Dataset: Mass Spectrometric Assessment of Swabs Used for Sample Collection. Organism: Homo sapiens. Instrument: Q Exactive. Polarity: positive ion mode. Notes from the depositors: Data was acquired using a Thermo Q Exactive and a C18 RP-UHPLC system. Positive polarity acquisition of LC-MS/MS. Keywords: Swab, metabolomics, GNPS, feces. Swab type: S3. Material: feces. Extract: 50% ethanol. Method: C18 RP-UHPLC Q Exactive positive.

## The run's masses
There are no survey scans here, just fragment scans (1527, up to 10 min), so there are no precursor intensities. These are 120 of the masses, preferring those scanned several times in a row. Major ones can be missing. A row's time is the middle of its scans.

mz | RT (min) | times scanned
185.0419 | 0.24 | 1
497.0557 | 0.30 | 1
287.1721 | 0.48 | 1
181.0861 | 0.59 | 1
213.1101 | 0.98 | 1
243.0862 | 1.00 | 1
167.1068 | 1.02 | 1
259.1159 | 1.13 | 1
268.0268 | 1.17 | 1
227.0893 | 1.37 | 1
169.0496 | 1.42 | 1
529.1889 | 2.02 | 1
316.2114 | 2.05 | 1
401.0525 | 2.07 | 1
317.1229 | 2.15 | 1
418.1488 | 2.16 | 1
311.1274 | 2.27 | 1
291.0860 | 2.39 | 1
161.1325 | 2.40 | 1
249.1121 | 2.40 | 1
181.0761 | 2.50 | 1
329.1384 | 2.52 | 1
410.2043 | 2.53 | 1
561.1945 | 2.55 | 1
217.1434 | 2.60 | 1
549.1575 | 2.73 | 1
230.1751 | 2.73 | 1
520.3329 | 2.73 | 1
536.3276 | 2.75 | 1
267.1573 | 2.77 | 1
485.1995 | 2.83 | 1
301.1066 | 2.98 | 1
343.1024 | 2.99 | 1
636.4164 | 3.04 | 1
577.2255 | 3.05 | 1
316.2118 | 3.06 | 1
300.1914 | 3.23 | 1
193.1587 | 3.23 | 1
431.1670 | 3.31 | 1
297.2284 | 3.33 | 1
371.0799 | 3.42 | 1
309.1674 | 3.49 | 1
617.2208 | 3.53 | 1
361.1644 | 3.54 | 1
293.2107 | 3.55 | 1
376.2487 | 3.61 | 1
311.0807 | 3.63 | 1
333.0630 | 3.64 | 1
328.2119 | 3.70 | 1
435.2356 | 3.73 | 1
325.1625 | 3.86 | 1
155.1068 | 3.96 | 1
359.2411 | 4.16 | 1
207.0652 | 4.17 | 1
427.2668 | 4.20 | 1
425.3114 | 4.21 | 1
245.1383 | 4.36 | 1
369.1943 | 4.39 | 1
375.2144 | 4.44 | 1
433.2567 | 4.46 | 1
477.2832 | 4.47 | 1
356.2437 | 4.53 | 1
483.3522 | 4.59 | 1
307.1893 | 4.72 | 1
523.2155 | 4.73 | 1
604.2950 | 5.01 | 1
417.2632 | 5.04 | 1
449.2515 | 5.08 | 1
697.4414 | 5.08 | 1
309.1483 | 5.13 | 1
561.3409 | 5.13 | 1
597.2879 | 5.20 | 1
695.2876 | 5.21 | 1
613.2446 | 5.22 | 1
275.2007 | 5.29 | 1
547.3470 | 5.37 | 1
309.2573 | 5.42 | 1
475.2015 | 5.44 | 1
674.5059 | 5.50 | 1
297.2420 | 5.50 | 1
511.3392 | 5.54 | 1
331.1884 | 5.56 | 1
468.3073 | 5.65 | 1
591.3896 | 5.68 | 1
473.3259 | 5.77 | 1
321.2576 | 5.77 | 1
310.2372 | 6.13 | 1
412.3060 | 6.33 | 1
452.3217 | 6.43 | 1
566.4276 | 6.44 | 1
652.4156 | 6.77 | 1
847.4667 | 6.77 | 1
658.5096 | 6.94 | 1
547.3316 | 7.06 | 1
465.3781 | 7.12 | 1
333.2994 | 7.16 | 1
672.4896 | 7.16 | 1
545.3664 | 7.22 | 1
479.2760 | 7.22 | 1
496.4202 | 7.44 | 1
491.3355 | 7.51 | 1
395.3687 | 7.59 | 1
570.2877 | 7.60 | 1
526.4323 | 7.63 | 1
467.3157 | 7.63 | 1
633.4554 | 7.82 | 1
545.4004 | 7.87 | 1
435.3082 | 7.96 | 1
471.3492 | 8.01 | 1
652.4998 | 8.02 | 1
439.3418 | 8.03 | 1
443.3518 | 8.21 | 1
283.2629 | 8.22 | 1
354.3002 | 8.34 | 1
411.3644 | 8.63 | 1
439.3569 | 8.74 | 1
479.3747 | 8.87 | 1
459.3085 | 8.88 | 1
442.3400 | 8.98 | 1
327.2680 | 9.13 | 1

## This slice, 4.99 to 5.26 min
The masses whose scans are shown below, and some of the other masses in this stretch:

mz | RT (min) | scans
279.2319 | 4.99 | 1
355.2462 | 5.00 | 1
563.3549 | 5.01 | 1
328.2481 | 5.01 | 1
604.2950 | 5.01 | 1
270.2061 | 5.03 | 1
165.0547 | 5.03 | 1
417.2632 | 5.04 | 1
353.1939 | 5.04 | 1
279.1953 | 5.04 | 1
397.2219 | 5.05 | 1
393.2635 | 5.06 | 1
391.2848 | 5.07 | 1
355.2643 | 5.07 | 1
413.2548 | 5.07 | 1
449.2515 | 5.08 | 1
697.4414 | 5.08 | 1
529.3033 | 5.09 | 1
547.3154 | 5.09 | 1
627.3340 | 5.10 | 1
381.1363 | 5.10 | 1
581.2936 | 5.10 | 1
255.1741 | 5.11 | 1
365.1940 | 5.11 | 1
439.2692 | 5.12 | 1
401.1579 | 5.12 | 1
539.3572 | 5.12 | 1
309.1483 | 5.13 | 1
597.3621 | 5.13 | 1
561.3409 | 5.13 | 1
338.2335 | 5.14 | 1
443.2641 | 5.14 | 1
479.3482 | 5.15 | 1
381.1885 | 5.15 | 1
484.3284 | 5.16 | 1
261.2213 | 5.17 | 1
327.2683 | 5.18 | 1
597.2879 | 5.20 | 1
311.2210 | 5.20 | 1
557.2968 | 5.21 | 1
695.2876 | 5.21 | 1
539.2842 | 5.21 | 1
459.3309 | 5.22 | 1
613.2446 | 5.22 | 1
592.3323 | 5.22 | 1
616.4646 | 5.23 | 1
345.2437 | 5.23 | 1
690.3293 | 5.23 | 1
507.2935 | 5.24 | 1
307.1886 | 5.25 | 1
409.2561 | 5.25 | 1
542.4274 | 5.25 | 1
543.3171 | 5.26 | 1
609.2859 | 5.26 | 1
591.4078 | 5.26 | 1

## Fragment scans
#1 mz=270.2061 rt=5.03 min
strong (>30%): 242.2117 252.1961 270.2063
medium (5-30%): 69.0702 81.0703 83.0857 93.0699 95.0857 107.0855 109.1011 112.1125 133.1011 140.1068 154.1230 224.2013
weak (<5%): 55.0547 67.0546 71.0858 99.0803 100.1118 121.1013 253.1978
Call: Ion formula C15H28NO3+; adduct and structure open.
Annotated peaks:
  m/z 55.0547 C4H7+
  m/z 67.0546 C5H7+
  m/z 69.0702 C5H9+
  m/z 71.0858 C5H11+
  m/z 81.0703 C6H9+
  m/z 83.0857 C6H11+
  m/z 93.0699 C7H9+
  m/z 95.0857 C7H11+
  m/z 99.0803 C6H11O+
  m/z 100.1118 C6H14N+
  m/z 107.0855 C8H11+
  m/z 109.1011 C8H13+
  m/z 112.1125 C7H14N+
  m/z 121.1013 C9H13+
  m/z 133.1011 C10H13+
  m/z 140.1068 C8H14NO+
  m/z 154.1230 C9H16NO+
  m/z 224.2013 C14H26NO+ (loss of CH2O2)
  m/z 242.2117 C14H28NO2+ (loss of CO)
  m/z 252.1961 C15H26NO2+ (loss of H2O)
  m/z 270.2063 C15H28NO3+ (precursor)

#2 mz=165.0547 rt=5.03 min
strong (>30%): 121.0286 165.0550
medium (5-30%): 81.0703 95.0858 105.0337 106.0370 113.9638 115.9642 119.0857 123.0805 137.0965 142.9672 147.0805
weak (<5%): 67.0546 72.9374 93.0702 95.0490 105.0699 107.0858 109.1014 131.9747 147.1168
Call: Ion formula C9H9O3+; adduct and structure open.
Annotated peaks:
  m/z 81.0703 C6H9+ (loss of C3O3)
  m/z 93.0702 C7H9+ (loss of C2O3)
  m/z 95.0490 C6H7O+ (loss of C3H2O2)
  m/z 105.0337 C7H5O+ (loss of C2H4O2)
  m/z 121.0286 C7H5O2+ (loss of C2H4O)
  m/z 165.0550 C9H9O3+ (precursor)

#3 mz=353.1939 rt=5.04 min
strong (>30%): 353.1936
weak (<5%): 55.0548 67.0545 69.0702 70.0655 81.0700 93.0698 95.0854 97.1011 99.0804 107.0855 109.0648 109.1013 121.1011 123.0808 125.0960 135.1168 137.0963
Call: Small ions: 137.0963 C9H13O+, 135.1168 C10H15+, 125.0960 C8H13O+, 123.0808 C8H11O+, 121.1011 C9H13+, 109.1013 C8H13+, 109.0648 C7H9O+, 107.0855 C8H11+, 99.0804 C6H11O+, 97.1011 C7H13+, 95.0854 C7H11+, 93.0698 C7H9+, 81.0700 C6H9+, 70.0655 C4H8N+, 69.0702 C5H9+, 67.0545 C5H7+, 55.0548 C4H7+.

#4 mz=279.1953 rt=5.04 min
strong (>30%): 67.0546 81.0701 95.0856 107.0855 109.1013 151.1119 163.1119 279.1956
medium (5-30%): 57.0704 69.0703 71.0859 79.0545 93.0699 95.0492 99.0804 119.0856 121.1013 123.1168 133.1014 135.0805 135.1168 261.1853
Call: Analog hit: FA 18:3;O | [M+H]+ | delta -16.0313 | -CH4. Likely C17H26O3, observed as [M+H]+. Treat the relationship as a lead only.
Annotated peaks:
  m/z 57.0704 C4H9+
  m/z 67.0546 C5H7+
  m/z 69.0703 C5H9+
  m/z 71.0859 C5H11+
  m/z 79.0545 C6H7+
  m/z 81.0701 C6H9+
  m/z 93.0699 C7H9+
  m/z 95.0492 C6H7O+
  m/z 95.0856 C7H11+
  m/z 99.0804 C6H11O+
  m/z 107.0855 C8H11+
  m/z 109.1013 C8H13+
  m/z 119.0856 C9H11+
  m/z 121.1013 C9H13+
  m/z 123.1168 C9H15+
  m/z 133.1014 C10H13+
  m/z 135.0805 C9H11O+
  m/z 135.1168 C10H15+
  m/z 151.1119 C10H15O+
  m/z 163.1119 C11H15O+
  m/z 261.1853 C17H25O2+ (loss of H2O)
  m/z 279.1956 C17H27O3+ (precursor)

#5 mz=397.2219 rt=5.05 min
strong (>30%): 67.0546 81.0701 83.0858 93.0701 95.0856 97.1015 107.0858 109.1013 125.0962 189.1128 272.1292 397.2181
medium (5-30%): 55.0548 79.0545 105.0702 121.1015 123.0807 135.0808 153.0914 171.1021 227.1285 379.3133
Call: Small ions: 171.1021 C9H15O3+, 153.0914 C9H13O2+, 135.0808 C9H11O+, 125.0962 C8H13O+, 123.0807 C8H11O+, 121.1015 C9H13+, 109.1013 C8H13+, 107.0858 C8H11+, 105.0702 C8H9+, 97.1015 C7H13+, 95.0856 C7H11+, 93.0701 C7H9+, 83.0858 C6H11+, 81.0701 C6H9+, 79.0545 C6H7+, 67.0546 C5H7+, 55.0548 C4H7+.

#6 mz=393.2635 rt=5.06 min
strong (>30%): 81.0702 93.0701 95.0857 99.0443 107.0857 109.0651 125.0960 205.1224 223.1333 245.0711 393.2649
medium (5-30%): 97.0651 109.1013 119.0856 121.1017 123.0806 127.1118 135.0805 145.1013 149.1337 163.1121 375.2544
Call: Ion formula C23H37O5+; adduct and structure open. This scan alone may not settle the call.
Annotated peaks:
  m/z 81.0702 C6H9+
  m/z 93.0701 C7H9+
  m/z 95.0857 C7H11+
  m/z 97.0651 C6H9O+
  m/z 99.0443 C5H7O2+
  m/z 107.0857 C8H11+
  m/z 109.0651 C7H9O+
  m/z 109.1013 C8H13+
  m/z 119.0856 C9H11+
  m/z 121.1017 C9H13+
  m/z 123.0806 C8H11O+
  m/z 125.0960 C8H13O+
  m/z 127.1118 C8H15O+
  m/z 135.0805 C9H11O+
  m/z 145.1013 C11H13+
  m/z 163.1121 C11H15O+
  m/z 205.1224 C13H17O2+
  m/z 223.1333 C13H19O3+
  m/z 375.2544 C23H35O4+ (loss of H2O)
  m/z 393.2649 C23H37O5+ (precursor)

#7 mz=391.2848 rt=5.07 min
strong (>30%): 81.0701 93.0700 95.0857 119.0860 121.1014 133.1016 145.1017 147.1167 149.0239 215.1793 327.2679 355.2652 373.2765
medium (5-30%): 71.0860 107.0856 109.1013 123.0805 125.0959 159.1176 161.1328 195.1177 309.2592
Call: Likely formula C24H38O4 ([M+H]+, ion C24H39O4+). This scan alone may not settle the call.
Annotated peaks:
  m/z 71.0860 C5H11+
  m/z 81.0701 C6H9+
  m/z 93.0700 C7H9+
  m/z 95.0857 C7H11+
  m/z 107.0856 C8H11+
  m/z 109.1013 C8H13+
  m/z 119.0860 C9H11+
  m/z 121.1014 C9H13+
  m/z 123.0805 C8H11O+
  m/z 125.0959 C8H13O+
  m/z 133.1016 C10H13+
  m/z 145.1017 C11H13+
  m/z 147.1167 C11H15+
  m/z 149.0239 C8H5O3+
  m/z 159.1176 C12H15+
  m/z 161.1328 C12H17+
  m/z 195.1177 C15H15+
  m/z 215.1793 C16H23+
  m/z 309.2592 C23H33+
  m/z 327.2679 C23H35O+ (loss of CH2O2 + H2O)
Structure candidates for C24H38O4 [M+H]+, most likely first:
  0.11 Apocholic acid, CC(CCC(=O)O)C1CCC2=C3CCC4CC(O)CCC4(C)C3CC(O)C21C
  0.89 none of these

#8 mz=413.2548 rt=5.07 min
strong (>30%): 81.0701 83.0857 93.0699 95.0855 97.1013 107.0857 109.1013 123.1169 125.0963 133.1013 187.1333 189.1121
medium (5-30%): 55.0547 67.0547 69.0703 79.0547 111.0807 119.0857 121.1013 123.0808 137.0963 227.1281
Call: Best ion formula, uncertain: C22H37O7+.
Annotated peaks:
  m/z 55.0547 C4H7+
  m/z 67.0547 C5H7+
  m/z 69.0703 C5H9+
  m/z 79.0547 C6H7+
  m/z 81.0701 C6H9+
  m/z 83.0857 C6H11+
  m/z 93.0699 C7H9+
  m/z 95.0855 C7H11+
  m/z 97.1013 C7H13+
  m/z 107.0857 C8H11+
  m/z 109.1013 C8H13+
  m/z 111.0807 C7H11O+
  m/z 119.0857 C9H11+
  m/z 121.1013 C9H13+
  m/z 123.0808 C8H11O+
  m/z 123.1169 C9H15+
  m/z 125.0963 C8H13O+
  m/z 133.1013 C10H13+
  m/z 137.0963 C9H13O+
  m/z 187.1333 C10H19O3+
  m/z 189.1121 C9H17O4+
  m/z 227.1281 C12H19O4+

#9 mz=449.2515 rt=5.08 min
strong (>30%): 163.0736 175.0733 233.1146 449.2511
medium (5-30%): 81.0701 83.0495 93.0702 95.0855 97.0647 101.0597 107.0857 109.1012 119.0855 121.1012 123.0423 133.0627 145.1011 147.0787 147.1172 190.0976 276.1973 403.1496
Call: Small ions: 147.1172 C11H15+, 145.1011 C11H13+, 121.1012 C9H13+, 119.0855 C9H11+, 109.1012 C8H13+, 107.0857 C8H11+, 101.0597 C5H9O2+, 97.0647 C6H9O+, 95.0855 C7H11+, 93.0702 C7H9+, 83.0495 C5H7O+, 81.0701 C6H9+.

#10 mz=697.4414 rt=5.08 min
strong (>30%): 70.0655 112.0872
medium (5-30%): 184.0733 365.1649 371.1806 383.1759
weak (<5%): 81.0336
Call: Small ions: 112.0872 C5H10N3+, 70.0655 C4H8N+.

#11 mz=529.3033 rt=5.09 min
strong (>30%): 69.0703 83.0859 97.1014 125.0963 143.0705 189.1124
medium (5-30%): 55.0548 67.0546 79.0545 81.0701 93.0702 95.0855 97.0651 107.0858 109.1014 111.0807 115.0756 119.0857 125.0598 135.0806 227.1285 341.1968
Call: Small ions: 143.0705 C7H11O3+, 135.0806 C9H11O+, 125.0963 C8H13O+, 125.0598 C7H9O2+, 119.0857 C9H11+, 115.0756 C6H11O2+, 111.0807 C7H11O+, 109.1014 C8H13+, 107.0858 C8H11+, 97.1014 C7H13+, 97.0651 C6H9O+, 95.0855 C7H11+, 93.0702 C7H9+, 83.0859 C6H11+, 81.0701 C6H9+, 79.0545 C6H7+, 69.0703 C5H9+, 67.0546 C5H7+, 55.0548 C4H7+. Candidate ion formulas, none certain: C26H46N2O7P+, score 0.15.

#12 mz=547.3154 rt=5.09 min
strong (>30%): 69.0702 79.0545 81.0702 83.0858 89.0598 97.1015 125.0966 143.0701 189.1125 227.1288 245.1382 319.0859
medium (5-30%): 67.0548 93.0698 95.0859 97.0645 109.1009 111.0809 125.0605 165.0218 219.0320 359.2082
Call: Small ions: 125.0966 C8H13O+, 125.0605 C7H9O2+, 111.0809 C7H11O+, 109.1009 C8H13+, 97.1015 C7H13+, 95.0859 C7H11+, 93.0698 C7H9+, 89.0598 C4H9O2+, 83.0858 C6H11+, 81.0702 C6H9+, 79.0545 C6H7+, 69.0702 C5H9+, 67.0548 C5H7+.

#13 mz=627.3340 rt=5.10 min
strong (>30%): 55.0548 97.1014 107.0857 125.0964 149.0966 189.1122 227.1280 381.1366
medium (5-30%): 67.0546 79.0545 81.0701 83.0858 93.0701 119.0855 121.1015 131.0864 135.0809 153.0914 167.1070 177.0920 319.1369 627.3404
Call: Best ion formula, uncertain: C32H51O12+.
Annotated peaks:
  m/z 55.0548 C4H7+
  m/z 67.0546 C5H7+
  m/z 79.0545 C6H7+
  m/z 81.0701 C6H9+
  m/z 83.0858 C6H11+
  m/z 93.0701 C7H9+
  m/z 97.1014 C7H13+
  m/z 107.0857 C8H11+
  m/z 119.0855 C9H11+
  m/z 121.1015 C9H13+
  m/z 125.0964 C8H13O+
  m/z 131.0864 C10H11+
  m/z 135.0809 C9H11O+
  m/z 149.0966 C10H13O+
  m/z 153.0914 C9H13O2+
  m/z 167.1070 C10H15O2+
  m/z 177.0920 C11H13O2+
  m/z 189.1122 C9H17O4+
  m/z 227.1280 C12H19O4+
  m/z 627.3404 C32H51O12+ (precursor)

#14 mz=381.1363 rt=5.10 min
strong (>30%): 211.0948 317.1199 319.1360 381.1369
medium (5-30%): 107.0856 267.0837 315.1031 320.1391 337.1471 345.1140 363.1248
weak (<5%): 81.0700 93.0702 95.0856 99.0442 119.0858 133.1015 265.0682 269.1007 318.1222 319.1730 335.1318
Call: Neutral losses: CO2 to 337.1471, CH2O2 + H2O to 317.1199. Small ions: 107.0856 C8H11+, 95.0856 C7H11+, 93.0702 C7H9+, 81.0700 C6H9+.

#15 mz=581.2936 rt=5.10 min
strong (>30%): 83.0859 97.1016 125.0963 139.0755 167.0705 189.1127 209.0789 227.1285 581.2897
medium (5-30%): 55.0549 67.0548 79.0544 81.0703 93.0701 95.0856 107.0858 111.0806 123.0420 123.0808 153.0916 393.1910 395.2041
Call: Small ions: 153.0916 C9H13O2+, 125.0963 C8H13O+, 123.0808 C8H11O+, 111.0806 C7H11O+, 107.0858 C8H11+, 97.1016 C7H13+, 95.0856 C7H11+, 93.0701 C7H9+, 83.0859 C6H11+, 81.0703 C6H9+, 79.0544 C6H7+, 67.0548 C5H7+, 55.0549 C4H7+. Candidate ion formulas, none certain: C28H46NaO11+, score 0.25.

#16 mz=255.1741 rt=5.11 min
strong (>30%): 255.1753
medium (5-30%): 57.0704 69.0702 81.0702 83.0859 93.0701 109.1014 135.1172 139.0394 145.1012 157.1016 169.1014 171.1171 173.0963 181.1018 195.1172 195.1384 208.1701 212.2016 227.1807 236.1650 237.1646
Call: Ion formula C18H23O+; adduct and structure open.
Annotated peaks:
  m/z 57.0704 C4H9+
  m/z 69.0702 C5H9+
  m/z 81.0702 C6H9+
  m/z 83.0859 C6H11+
  m/z 93.0701 C7H9+
  m/z 109.1014 C8H13+
  m/z 135.1172 C10H15+
  m/z 145.1012 C11H13+
  m/z 157.1016 C12H13+ (loss of C6H10O)
  m/z 169.1014 C13H13+ (loss of C5H10O)
  m/z 171.1171 C13H15+ (loss of C5H8O)
  m/z 173.0963 C12H13O+ (loss of C6H10)
  m/z 181.1018 C14H13+ (loss of C4H10O)
  m/z 195.1172 C15H15+ (loss of C3H8O)
  m/z 237.1646 C18H21+ (loss of H2O)
  m/z 255.1753 C18H23O+ (precursor)

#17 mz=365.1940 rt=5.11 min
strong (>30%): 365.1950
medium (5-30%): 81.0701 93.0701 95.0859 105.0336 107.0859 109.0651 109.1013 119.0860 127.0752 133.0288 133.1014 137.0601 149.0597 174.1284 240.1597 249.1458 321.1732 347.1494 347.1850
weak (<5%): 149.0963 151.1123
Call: Best ion formula, uncertain: C18H30NaO6+.
Annotated peaks:
  m/z 81.0701 C6H9+
  m/z 93.0701 C7H9+
  m/z 95.0859 C7H11+
  m/z 105.0336 C7H5O+
  m/z 107.0859 C8H11+
  m/z 109.0651 C7H9O+
  m/z 109.1013 C8H13+
  m/z 119.0860 C9H11+
  m/z 127.0752 C7H11O2+
  m/z 133.0288 C8H5O2+
  m/z 133.1014 C10H13+
  m/z 137.0601 C8H9O2+
  m/z 149.0597 C9H9O2+
  m/z 149.0963 C10H13O+
  m/z 151.1123 C10H15O+
  m/z 249.1458 C13H22NaO3+
  m/z 365.1950 C18H30NaO6+ (precursor)

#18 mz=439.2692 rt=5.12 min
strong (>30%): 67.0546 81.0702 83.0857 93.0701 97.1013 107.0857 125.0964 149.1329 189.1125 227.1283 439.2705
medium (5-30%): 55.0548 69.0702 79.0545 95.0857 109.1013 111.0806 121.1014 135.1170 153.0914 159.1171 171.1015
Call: Best ion formula, uncertain: C24H39O7+.
Annotated peaks:
  m/z 55.0548 C4H7+
  m/z 67.0546 C5H7+
  m/z 69.0702 C5H9+
  m/z 79.0545 C6H7+
  m/z 81.0702 C6H9+
  m/z 83.0857 C6H11+
  m/z 93.0701 C7H9+
  m/z 95.0857 C7H11+
  m/z 97.1013 C7H13+
  m/z 107.0857 C8H11+
  m/z 109.1013 C8H13+
  m/z 111.0806 C7H11O+
  m/z 121.1014 C9H13+
  m/z 125.0964 C8H13O+
  m/z 135.1170 C10H15+
  m/z 149.1329 C11H17+
  m/z 153.0914 C9H13O2+
  m/z 159.1171 C12H15+
  m/z 171.1015 C9H15O3+
  m/z 189.1125 C9H17O4+
  m/z 227.1283 C12H19O4+
  m/z 439.2705 C24H39O7+ (precursor)

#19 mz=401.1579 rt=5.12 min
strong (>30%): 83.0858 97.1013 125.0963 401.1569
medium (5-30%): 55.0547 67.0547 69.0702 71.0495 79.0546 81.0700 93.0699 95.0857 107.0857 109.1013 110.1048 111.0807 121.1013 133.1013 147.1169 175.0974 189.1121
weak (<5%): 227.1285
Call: Small ions: 147.1169 C11H15+, 133.1013 C10H13+, 125.0963 C8H13O+, 121.1013 C9H13+, 111.0807 C7H11O+, 109.1013 C8H13+, 107.0857 C8H11+, 97.1013 C7H13+, 95.0857 C7H11+, 93.0699 C7H9+, 83.0858 C6H11+, 81.0700 C6H9+, 79.0546 C6H7+, 71.0495 C4H7O+, 69.0702 C5H9+, 67.0547 C5H7+, 55.0547 C4H7+. Candidate ion formulas, none certain: C22H25O7+, score 0.24.

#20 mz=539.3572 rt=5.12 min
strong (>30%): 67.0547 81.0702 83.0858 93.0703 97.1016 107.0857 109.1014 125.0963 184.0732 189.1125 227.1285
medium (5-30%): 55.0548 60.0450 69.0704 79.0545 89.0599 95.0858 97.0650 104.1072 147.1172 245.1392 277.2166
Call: Small ions: 147.1172 C11H15+, 125.0963 C8H13O+, 109.1014 C8H13+, 107.0857 C8H11+, 104.1072 C5H14NO+, 97.1016 C7H13+, 97.0650 C6H9O+, 95.0858 C7H11+, 93.0703 C7H9+, 89.0599 C4H9O2+, 83.0858 C6H11+, 81.0702 C6H9+, 79.0545 C6H7+, 69.0704 C5H9+, 67.0547 C5H7+, 60.0450 C2H6NO+, 55.0548 C4H7+.

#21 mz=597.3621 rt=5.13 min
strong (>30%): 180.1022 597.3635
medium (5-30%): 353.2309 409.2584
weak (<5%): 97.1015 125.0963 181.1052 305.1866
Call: Best ion formula, uncertain: C33H49N4O6+. This scan alone may not settle the call.
Annotated peaks:
  m/z 97.1015 C7H13+
  m/z 125.0963 C8H13O+
  m/z 180.1022 C10H14NO2+
  m/z 353.2309 C18H31N3O4+•
  m/z 409.2584 C23H37O6+
  m/z 597.3635 C33H49N4O6+ (precursor)
Structure candidates for C33H48N4O6 [M+H]+, most likely first:
  0.37 Stercobilinogen, CCC1C(=O)NC(Cc2[nH]c(Cc3[nH]c(CC4NC(=O)C(C)C4CC)c(C)c3CCC(=O)O)c(CCC(=O)O)c2C)C1C
  0.63 none of these

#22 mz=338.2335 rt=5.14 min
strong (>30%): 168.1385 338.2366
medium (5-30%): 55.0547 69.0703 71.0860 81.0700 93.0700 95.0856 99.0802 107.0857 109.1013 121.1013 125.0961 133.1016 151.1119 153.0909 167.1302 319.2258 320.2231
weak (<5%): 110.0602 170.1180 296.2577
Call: Neutral losses: H2O to 320.2231. Candidate ion formulas, none certain: C19H32NO4+, score 0.87. Assuming C19H32NO4+: assigned product ions: 320.2231 C19H30NO3+, 170.1180 C9H16NO2+, 168.1385 C10H18NO+, 153.0909 C9H13O2+, 151.1119 C10H15O+, 133.1016 C10H13+, 125.0961 C8H13O+, 121.1013 C9H13+, 110.0602 C6H8NO+, 109.1013 C8H13+, 107.0857 C8H11+, 99.0802 C6H11O+, 95.0856 C7H11+, 93.0700 C7H9+, 81.0700 C6H9+, 71.0860 C5H11+, 69.0703 C5H9+, 55.0547 C4H7+.

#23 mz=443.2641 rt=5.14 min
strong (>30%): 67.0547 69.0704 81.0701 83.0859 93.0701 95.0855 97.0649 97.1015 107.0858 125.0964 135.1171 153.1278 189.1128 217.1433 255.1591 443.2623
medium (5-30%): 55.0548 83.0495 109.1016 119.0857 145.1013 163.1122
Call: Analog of Sterebin A (CC(=O)C=CC1C(C)(O)C(O)C(O)C2C(C)(C)CCCC21C); mass difference +132.0423, +C5H8O4. Likely C23H38O8, observed as [M+H]+. The formula is firmer than the structure.
Annotated peaks:
  m/z 55.0548 C4H7+
  m/z 67.0547 C5H7+
  m/z 69.0704 C5H9+
  m/z 81.0701 C6H9+
  m/z 83.0495 C5H7O+
  m/z 83.0859 C6H11+
  m/z 93.0701 C7H9+
  m/z 95.0855 C7H11+
  m/z 97.0649 C6H9O+
  m/z 97.1015 C7H13+
  m/z 107.0858 C8H11+
  m/z 109.1016 C8H13+
  m/z 119.0857 C9H11+
  m/z 125.0964 C8H13O+
  m/z 135.1171 C10H15+
  m/z 145.1013 C11H13+
  m/z 189.1128 C9H17O4+
  m/z 255.1591 C14H23O4+
  m/z 443.2623 C23H39O8+ (precursor)

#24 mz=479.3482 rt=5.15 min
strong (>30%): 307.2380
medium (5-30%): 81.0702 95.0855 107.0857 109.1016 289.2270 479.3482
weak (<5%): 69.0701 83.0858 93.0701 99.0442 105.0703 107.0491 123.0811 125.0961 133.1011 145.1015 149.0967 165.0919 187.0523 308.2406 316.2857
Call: Candidate ion formulas, none certain: C27H47N2O5+, score 0.82. Assuming C27H47N2O5+: assigned ions: 316.2857 C18H38NO3+, 307.2380 C18H31N2O2+, 289.2270 C18H29N2O+, 125.0961 C8H13O+, 109.1016 C8H13+, 107.0857 C8H11+, 105.0703 C8H9+, 95.0855 C7H11+, 83.0858 C6H11+, 81.0702 C6H9+, 69.0701 C5H9+.

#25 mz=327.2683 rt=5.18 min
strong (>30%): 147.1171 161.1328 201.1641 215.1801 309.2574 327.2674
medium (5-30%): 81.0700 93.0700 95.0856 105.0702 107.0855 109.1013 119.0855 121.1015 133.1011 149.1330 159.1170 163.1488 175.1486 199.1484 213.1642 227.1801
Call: Ion formula C23H35O+; adduct and structure open. Class: Steroids and steroid derivatives.
Annotated peaks:
  m/z 81.0700 C6H9+
  m/z 93.0700 C7H9+
  m/z 95.0856 C7H11+
  m/z 105.0702 C8H9+
  m/z 107.0855 C8H11+
  m/z 109.1013 C8H13+
  m/z 119.0855 C9H11+
  m/z 121.1015 C9H13+
  m/z 133.1011 C10H13+
  m/z 147.1171 C11H15+
  m/z 149.1330 C11H17+
  m/z 159.1170 C12H15+
  m/z 161.1328 C12H17+
  m/z 163.1488 C12H19+
  m/z 175.1486 C13H19+
  m/z 199.1484 C15H19+
  m/z 201.1641 C15H21+
  m/z 213.1642 C16H21+
  m/z 215.1801 C16H23+
  m/z 227.1801 C17H23+
  m/z 309.2574 C23H33+ (loss of H2O)
  m/z 327.2674 C23H35O+ (precursor)
Structure candidates for C23H34O [M+H]+, most likely first:
  0.07 C=C1C=CCC23CCC4C(CCC5CC(O)CCC54C)C2CCC13
  0.06 C#CC(C)C1CCC2C3CC=C4CC(O)CCC4(C)C3CCC12C
  0.03 CC1CC(O)CC2CCC3=C4CCC5CCCCC5C4=CCC3C12
  0.84 none of these

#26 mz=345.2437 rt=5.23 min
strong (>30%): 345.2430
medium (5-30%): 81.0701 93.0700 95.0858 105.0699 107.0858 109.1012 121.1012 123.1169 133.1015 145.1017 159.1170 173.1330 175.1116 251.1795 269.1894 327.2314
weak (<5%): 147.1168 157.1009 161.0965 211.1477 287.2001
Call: Ion formula C22H33O3+; adduct and structure open.
Annotated peaks:
  m/z 81.0701 C6H9+
  m/z 93.0700 C7H9+
  m/z 95.0858 C7H11+
  m/z 105.0699 C8H9+
  m/z 107.0858 C8H11+
  m/z 109.1012 C8H13+
  m/z 121.1012 C9H13+
  m/z 123.1169 C9H15+
  m/z 133.1015 C10H13+
  m/z 145.1017 C11H13+
  m/z 147.1168 C11H15+
  m/z 157.1009 C12H13+
  m/z 159.1170 C12H15+
  m/z 161.0965 C11H13O+
  m/z 173.1330 C13H17+
  m/z 175.1116 C12H15O+
  m/z 211.1477 C16H19+
  m/z 251.1795 C19H23+
  m/z 269.1894 C19H25O+ (loss of C3H8O2)
  m/z 287.2001 C19H27O2+ (loss of C3H6O)
  m/z 327.2314 C22H31O2+ (loss of H2O)
  m/z 345.2430 C22H33O3+ (precursor)
Structure candidates for C22H32O3 [M+H]+, most likely first:
  0.08 CC(C=O)C1CCC2C3C(=O)C=C4CC(O)CCC4(C)C3CCC12C (in silico)
  0.03 CC(C=O)C1CCC2C3=CC=C4CC(O)(O)CCC4(C)C3CCC21C
  0.03 CC(C=O)C1CCC2C3=CC=C4CCCC(O)(O)C4(C)C3CCC21C
  0.86 none of these

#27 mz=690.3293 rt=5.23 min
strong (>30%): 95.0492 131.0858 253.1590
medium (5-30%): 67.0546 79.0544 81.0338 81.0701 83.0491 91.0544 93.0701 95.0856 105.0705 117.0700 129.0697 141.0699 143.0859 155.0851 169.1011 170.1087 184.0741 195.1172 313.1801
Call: Likely formula C32H48O15 ([M+NH4]+, ion C32H52NO15+).
Annotated peaks:
  m/z 67.0546 C5H7+
  m/z 79.0544 C6H7+
  m/z 81.0338 C5H5O+
  m/z 81.0701 C6H9+
  m/z 83.0491 C5H7O+
  m/z 91.0544 C7H7+
  m/z 93.0701 C7H9+
  m/z 95.0492 C6H7O+
  m/z 95.0856 C7H11+
  m/z 105.0705 C8H9+
  m/z 117.0700 C9H9+
  m/z 129.0697 C10H9+
  m/z 131.0858 C10H11+
  m/z 141.0699 C11H9+
  m/z 143.0859 C11H11+
  m/z 155.0851 C12H11+
  m/z 169.1011 C13H13+
  m/z 195.1172 C15H15+
  m/z 253.1590 C18H21O+
  m/z 313.1801 C20H25O3+

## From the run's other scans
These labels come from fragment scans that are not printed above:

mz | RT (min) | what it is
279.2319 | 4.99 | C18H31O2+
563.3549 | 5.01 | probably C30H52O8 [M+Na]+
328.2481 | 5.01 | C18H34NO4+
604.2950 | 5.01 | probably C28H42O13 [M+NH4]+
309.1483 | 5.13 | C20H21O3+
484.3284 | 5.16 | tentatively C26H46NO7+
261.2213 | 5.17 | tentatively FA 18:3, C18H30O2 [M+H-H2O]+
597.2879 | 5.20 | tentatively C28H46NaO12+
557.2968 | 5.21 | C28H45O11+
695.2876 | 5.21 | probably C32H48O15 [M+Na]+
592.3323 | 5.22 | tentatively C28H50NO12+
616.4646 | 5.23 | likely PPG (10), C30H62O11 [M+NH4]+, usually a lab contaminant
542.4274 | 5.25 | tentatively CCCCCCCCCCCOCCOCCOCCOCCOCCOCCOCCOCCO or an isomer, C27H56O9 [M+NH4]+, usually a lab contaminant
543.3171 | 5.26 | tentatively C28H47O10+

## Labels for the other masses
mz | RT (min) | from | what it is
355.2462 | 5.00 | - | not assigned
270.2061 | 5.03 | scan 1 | C15H28NO3+
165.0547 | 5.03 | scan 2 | C9H9O3+
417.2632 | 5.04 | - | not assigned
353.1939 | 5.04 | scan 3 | not assigned
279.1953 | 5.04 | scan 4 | probably C17H26O3 [M+H]+
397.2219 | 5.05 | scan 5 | not assigned
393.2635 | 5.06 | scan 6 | probably C23H37O5+
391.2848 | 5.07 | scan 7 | probably C24H38O4 [M+H]+
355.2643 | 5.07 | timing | probably [M+H-2H2O]+ of the molecule that gives 391.2848 (C24H38O4)
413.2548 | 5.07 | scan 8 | tentatively C22H37O7+
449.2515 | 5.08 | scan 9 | not assigned
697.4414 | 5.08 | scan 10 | not assigned
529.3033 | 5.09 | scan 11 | not assigned
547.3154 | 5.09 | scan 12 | not assigned
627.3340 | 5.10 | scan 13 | tentatively C32H51O12+
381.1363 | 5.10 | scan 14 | not assigned
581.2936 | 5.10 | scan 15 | not assigned
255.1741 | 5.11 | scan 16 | C18H23O+
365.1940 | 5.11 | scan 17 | tentatively C18H30NaO6+
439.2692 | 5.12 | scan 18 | tentatively C24H39O7+
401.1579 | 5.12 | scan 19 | not assigned
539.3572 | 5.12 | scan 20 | not assigned
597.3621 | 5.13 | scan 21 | tentatively C33H49N4O6+
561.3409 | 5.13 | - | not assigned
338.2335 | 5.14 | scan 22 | not assigned
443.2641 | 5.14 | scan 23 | probably C23H38O8 [M+H]+
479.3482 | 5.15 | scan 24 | not assigned
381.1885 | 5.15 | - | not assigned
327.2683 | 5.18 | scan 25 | C23H35O+
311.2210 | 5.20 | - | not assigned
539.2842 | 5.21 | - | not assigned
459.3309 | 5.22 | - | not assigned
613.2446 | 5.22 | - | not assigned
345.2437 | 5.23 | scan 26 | C22H33O3+
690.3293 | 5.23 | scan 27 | probably C32H48O15 [M+NH4]+
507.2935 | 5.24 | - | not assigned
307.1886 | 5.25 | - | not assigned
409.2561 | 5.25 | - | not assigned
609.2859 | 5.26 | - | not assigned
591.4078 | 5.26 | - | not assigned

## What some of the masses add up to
- At 5.07 min, 2 masses probably come from one molecule, C24H38O4: 391.2848 [M+H]+ and 355.2643 [M+H-2H2O]+.